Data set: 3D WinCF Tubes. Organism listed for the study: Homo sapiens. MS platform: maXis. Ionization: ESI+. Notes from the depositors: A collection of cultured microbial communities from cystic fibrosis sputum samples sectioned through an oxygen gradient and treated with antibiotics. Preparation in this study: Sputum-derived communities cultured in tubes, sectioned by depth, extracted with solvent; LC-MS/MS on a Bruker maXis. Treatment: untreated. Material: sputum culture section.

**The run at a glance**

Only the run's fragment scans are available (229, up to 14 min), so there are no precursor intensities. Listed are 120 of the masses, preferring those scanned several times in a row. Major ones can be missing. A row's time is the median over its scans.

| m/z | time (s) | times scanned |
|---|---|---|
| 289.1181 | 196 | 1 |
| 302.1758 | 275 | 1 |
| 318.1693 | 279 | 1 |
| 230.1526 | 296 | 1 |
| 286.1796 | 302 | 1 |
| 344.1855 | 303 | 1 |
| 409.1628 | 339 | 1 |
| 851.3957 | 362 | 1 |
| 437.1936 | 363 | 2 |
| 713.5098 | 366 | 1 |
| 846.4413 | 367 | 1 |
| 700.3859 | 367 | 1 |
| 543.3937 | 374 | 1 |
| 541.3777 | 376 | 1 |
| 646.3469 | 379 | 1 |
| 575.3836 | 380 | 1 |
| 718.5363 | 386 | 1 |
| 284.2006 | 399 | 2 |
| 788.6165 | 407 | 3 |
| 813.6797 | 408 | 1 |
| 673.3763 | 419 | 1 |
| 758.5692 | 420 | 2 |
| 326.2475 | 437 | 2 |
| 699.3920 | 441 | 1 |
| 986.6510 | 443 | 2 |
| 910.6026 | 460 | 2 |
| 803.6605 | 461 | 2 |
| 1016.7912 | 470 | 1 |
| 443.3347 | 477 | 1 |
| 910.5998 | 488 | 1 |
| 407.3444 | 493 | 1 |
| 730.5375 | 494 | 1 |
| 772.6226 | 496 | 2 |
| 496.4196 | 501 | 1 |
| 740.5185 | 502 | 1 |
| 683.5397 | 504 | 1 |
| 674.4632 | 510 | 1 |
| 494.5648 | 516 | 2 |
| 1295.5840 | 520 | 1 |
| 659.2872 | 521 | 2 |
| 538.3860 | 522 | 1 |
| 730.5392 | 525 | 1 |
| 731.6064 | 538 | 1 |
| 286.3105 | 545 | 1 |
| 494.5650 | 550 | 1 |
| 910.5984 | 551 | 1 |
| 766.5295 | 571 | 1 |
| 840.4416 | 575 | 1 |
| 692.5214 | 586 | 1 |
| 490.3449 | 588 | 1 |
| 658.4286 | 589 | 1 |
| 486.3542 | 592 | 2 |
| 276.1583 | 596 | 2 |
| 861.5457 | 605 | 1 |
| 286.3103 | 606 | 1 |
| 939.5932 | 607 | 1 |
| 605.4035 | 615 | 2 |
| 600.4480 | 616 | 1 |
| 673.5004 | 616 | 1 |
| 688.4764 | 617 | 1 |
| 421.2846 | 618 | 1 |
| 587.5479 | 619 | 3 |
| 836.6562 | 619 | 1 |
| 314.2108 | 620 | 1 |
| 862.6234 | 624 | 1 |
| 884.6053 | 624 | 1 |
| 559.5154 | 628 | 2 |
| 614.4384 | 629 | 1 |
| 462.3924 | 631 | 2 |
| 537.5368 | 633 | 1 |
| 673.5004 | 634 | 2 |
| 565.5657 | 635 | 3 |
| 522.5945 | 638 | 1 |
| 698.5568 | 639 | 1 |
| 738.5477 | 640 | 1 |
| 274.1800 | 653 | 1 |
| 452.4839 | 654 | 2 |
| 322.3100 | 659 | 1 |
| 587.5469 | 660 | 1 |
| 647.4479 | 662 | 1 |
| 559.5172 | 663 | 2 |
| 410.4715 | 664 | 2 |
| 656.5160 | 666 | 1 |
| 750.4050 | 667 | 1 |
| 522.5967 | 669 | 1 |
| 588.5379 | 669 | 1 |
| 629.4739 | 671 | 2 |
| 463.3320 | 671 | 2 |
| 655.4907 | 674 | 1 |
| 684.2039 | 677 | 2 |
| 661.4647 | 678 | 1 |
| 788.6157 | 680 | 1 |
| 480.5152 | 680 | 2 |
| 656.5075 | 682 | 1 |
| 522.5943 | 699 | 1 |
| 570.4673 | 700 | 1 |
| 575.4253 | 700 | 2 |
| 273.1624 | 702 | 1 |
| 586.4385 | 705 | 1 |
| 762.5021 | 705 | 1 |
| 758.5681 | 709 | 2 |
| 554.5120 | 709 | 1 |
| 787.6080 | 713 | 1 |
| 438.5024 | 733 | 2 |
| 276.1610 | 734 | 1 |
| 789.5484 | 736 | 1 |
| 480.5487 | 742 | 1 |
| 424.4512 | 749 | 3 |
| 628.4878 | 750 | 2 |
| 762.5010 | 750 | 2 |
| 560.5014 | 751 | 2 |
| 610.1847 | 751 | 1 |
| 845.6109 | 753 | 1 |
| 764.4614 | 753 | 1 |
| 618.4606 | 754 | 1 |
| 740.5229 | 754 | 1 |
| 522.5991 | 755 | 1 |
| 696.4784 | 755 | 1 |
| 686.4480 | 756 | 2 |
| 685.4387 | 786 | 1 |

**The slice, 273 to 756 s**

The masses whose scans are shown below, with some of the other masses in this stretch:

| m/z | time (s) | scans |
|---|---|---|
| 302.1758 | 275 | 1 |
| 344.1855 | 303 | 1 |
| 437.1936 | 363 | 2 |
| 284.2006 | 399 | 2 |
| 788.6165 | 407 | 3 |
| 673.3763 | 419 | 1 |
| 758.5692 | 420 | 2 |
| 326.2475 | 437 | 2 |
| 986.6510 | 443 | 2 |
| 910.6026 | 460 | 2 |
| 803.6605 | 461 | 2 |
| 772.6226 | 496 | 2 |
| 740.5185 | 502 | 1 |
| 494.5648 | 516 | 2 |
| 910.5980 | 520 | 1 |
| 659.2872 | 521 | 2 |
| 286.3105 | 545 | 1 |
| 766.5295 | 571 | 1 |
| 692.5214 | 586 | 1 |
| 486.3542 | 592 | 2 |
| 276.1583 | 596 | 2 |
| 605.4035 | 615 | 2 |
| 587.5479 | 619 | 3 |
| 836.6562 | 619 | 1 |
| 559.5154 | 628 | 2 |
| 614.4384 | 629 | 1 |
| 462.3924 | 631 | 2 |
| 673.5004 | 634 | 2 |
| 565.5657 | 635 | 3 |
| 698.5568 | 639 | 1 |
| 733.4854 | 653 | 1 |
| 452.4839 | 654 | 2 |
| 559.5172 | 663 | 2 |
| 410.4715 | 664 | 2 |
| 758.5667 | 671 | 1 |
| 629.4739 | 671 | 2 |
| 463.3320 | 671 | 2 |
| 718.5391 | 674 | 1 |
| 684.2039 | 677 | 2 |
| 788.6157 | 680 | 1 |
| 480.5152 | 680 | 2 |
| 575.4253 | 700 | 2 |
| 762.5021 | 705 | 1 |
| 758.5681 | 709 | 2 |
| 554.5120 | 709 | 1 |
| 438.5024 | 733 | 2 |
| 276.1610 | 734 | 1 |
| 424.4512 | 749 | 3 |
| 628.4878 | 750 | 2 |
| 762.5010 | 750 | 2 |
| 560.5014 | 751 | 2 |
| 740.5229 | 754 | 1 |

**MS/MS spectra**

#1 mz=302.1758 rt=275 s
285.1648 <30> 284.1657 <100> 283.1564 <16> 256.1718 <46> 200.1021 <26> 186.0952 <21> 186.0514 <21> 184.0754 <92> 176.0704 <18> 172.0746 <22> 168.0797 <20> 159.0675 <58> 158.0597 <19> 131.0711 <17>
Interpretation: Ion C18H24NO3+; neutral C18H23NO3, RDBE 8; structure open.
Fragment ions:
  131.0711 C6H11O3+
  158.0597 C10H8NO+
  168.0797 C12H10N+
  172.0746 C11H10NO+
  176.0704 C10H10NO2+
  184.0754 C12H10NO+
  284.1657 C18H22NO2+ loss of H2O

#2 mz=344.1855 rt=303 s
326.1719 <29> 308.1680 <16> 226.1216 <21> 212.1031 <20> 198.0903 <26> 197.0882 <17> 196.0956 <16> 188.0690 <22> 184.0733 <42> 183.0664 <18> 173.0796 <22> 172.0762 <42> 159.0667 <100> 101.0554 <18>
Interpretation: Level 4: C20H26NO4+.
Fragment ions:
  172.0762 C11H10NO+
  173.0796 C8H13O4+
  188.0690 C11H10NO2+
  196.0956 C10H14NO3+
  198.0903 C13H12NO+
  226.1216 C15H16NO+
  326.1719 C20H24NO3+ loss of H2O

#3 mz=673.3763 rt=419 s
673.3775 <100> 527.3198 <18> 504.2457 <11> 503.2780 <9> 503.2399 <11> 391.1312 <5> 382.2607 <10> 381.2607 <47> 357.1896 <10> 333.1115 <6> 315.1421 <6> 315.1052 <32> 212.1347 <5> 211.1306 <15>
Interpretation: Best ion formula, uncertain: C32H58NaO13+. (p = 0.81).
Chance of each structure for C32H58O13 [M+Na]+:
  Rha-Rha-C10-C10, CCCCCCCC(CC(=O)O)OC(=O)CC(CCCCCCC)OC1OC(C)C(O)C(O)C1OC1OC(C)C(O)C(O)C1O, p=0.38
  CCCCCCCC(CC(=O)O)OC(=O)CC(CCCCCCC)OC1OC(C)C(O)C(OC2OC(C)C(O)C(O)C2O)C1O, p=0.08
  other, p=0.54
Fragment ions:
  503.2780 C23H44NaO10+
  673.3775 C32H58NaO13+ precursor

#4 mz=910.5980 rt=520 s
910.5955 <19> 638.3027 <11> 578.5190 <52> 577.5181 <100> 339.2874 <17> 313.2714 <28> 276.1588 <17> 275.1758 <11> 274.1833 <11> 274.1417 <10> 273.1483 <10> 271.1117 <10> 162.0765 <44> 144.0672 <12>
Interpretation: Formula: undetermined. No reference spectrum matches.

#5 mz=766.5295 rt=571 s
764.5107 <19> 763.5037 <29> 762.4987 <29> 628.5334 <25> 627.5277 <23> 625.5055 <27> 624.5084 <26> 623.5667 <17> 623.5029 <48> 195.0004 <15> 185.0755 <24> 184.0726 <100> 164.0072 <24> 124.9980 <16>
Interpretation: Precursor loses C2H8NO4P to 625.5055. Formula: undetermined. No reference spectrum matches.

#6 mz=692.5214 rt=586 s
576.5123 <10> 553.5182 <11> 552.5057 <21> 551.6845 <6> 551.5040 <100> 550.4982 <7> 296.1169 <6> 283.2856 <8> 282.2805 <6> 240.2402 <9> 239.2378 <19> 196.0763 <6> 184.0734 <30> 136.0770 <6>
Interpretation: Composition C37H75NO8P+; not identified further. (p = 1.00).
Fragment ions:
  184.0734 C5H15NO4P+
  196.0763 C13H10NO+
  239.2378 C16H31O+
  282.2805 C18H36NO+
  550.4982 C31H69NO4P+
  551.5040 C35H67O4+
  553.5182 C35H69O4+
  576.5123 C33H71NO4P+

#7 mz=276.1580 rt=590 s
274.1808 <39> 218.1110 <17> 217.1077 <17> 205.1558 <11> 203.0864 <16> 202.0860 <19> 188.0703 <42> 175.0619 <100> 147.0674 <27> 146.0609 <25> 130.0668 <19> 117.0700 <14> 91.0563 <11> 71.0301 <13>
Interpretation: Best ion formula, uncertain: C16H22NO3+. (p = 0.58).
Fragment ions:
  117.0700 C9H9+
  146.0609 C9H8NO+
  188.0703 C11H10NO2+ loss of C5H12O
  202.0860 C12H12NO2+ loss of C4H10O

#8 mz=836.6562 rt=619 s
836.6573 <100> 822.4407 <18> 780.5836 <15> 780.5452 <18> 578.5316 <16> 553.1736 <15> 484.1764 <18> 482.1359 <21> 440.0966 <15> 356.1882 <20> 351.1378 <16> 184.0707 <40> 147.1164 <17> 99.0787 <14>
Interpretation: The ion is best explained as C49H91NO7P+.
Fragment ions:
  99.0787 C6H11O+
  147.1164 C11H15+
  578.5316 C40H68NO+
  780.5836 C45H83NO7P+ loss of C4H8
  836.6573 C49H91NO7P+ precursor

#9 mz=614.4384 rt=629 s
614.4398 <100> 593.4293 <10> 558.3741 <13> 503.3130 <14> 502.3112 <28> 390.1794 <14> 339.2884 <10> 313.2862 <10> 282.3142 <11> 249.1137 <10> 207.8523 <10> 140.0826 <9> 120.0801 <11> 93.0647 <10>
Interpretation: Precursor loses C4H8 to 558.3741. Formula: undetermined. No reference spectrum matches.

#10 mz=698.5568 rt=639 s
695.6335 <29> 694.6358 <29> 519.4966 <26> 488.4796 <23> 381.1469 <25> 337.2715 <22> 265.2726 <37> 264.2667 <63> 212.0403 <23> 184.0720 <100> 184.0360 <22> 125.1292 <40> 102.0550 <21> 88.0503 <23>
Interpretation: HexCer 18:1;O2/16:1, C40H75NO8, [M+H]+; hexosylceramide by its class-specific fragments.
Fragment ions:
  102.0550 C4H8NO2+
  212.0403 C5H10NO8+
  264.2667 C18H34N+
  337.2715 C21H37O3+
  488.4796 C33H62NO+

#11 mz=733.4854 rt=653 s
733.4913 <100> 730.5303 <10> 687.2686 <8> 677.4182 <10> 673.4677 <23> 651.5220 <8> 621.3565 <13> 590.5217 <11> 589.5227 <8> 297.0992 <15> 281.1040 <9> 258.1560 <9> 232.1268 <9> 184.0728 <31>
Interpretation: Precursor loses C4H8 to 677.4182. Formula: undetermined. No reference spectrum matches.

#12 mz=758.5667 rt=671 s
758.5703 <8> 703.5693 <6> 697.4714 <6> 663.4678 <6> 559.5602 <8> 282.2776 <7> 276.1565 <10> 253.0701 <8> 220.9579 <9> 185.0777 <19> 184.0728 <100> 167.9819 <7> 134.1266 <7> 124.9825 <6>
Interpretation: [M+H]+ of PC 34:2, C42H80NO8P. (p = 0.93).
Fragment ions:
  184.0728 C5H15NO4P+
  282.2776 C18H36NO+
  663.4678 C39H68O6P+
  758.5703 C42H81NO8P+ precursor

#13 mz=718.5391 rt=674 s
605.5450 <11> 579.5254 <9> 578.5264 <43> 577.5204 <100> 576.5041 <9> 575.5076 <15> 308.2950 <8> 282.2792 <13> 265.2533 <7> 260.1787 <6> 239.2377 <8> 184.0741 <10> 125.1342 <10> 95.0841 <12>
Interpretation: Composition C39H77NO8P+; not identified further. (p = 0.99).
Fragment ions:
  95.0841 C7H11+
  239.2377 C16H31O+
  265.2533 C18H33O+
  282.2792 C18H36NO+
  308.2950 C20H38NO+
  577.5204 C37H69O4+

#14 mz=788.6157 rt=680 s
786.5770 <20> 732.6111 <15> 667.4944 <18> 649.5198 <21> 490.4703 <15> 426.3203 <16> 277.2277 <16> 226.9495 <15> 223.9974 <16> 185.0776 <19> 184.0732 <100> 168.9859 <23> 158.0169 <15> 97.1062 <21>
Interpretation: Fragments are those of a phosphatidylcholine. Mass fits PC 36:1, C44H86NO8P, as [M+H]+.
Fragment ions:
  184.0732 C5H15NO4P+
  426.3203 C24H44NO5+
  649.5198 C36H74O7P+

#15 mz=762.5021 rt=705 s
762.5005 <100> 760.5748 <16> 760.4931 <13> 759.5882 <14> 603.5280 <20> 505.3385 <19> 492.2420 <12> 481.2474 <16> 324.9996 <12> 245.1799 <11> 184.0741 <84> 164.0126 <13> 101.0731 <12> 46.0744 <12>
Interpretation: Formula only (level 4): ion C43H73NO8P+; adduct uncertain.

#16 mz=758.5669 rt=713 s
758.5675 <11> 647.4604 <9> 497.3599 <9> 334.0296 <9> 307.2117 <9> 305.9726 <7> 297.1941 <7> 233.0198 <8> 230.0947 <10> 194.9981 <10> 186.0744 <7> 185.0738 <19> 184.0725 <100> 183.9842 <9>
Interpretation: Level 3: PC 34:2 | C42H80NO8P | [M+H]+.
Fragment ions:
  184.0725 C5H15NO4P+
  233.0198 C8H10O6P+
  497.3599 C25H54O7P+
  647.4604 C35H68O8P+
  758.5675 C42H81NO8P+ precursor

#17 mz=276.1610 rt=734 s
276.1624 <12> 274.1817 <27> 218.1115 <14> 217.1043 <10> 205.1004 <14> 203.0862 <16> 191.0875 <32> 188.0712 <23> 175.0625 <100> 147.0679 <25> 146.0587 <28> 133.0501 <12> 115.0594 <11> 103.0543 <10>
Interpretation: Small ions: 103.0543 C8H7+. Formula: undetermined. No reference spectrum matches.

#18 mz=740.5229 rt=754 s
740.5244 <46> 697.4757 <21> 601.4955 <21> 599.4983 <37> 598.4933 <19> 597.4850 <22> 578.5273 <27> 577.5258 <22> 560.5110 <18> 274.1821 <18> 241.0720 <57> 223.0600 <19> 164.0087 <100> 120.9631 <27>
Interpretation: Tentatively the lipid PE 36:4 (C41H74NO8P, [M+H]+). (p = 0.57).
Fragment ions:
  164.0087 C4H7NO4P+
  223.0600 C11H11O5+
  560.5110 C33H71NO3P+
  598.4933 C35H69NO4P+
  599.4983 C39H67O4+
  601.4955 C35H70O5P+
  697.4757 C39H70O8P+ loss of C2H5N
  740.5244 C41H75NO8P+ precursor

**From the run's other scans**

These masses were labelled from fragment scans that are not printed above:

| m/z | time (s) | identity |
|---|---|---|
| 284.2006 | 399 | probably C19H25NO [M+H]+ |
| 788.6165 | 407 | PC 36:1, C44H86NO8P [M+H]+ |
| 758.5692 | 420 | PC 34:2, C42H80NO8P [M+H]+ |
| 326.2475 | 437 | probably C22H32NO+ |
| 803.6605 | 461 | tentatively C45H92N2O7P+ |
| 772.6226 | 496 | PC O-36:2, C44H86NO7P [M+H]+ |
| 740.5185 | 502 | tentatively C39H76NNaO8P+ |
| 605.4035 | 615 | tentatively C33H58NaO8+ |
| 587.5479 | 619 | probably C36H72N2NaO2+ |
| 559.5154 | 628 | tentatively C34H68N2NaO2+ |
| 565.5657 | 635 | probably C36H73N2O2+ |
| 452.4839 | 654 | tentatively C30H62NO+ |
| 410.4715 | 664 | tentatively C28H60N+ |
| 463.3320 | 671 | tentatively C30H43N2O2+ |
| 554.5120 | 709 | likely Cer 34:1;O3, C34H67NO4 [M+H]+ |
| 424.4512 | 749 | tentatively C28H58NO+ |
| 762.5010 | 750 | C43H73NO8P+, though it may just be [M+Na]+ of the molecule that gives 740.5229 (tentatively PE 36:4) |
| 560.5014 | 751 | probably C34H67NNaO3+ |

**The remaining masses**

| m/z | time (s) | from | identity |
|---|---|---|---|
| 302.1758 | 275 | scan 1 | C18H24NO3+ |
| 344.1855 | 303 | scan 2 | C20H26NO4+ |
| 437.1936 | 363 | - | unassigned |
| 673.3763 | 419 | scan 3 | tentatively C32H58NaO13+ |
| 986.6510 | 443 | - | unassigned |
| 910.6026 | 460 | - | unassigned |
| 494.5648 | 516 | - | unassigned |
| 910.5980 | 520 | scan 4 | unassigned |
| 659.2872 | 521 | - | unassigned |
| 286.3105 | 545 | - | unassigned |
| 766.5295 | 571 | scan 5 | unassigned |
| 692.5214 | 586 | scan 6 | C37H75NO8P+ |
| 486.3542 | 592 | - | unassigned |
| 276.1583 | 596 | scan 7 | tentatively C16H22NO3+ |
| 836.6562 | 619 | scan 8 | C49H91NO7P+ |
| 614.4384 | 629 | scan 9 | unassigned |
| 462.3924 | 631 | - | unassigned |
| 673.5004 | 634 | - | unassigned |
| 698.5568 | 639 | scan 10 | HexCer 18:1;O2/16:1, C40H75NO8 [M+H]+ |
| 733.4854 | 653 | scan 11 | unassigned |
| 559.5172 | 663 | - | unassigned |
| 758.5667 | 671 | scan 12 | PC 34:2, C42H80NO8P [M+H]+ |
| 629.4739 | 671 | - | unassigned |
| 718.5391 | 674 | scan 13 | C39H77NO8P+ |
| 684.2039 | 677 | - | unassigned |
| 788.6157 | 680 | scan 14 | PC 36:1, C44H86NO8P [M+H]+ |
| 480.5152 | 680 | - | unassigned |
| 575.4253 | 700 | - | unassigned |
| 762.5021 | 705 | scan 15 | C43H73NO8P+ |
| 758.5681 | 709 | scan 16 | PC 34:2, C42H80NO8P [M+H]+ |
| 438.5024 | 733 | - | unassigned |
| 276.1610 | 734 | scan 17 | unassigned |
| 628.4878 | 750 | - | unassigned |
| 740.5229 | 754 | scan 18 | tentatively PE 36:4, C41H74NO8P [M+H]+ |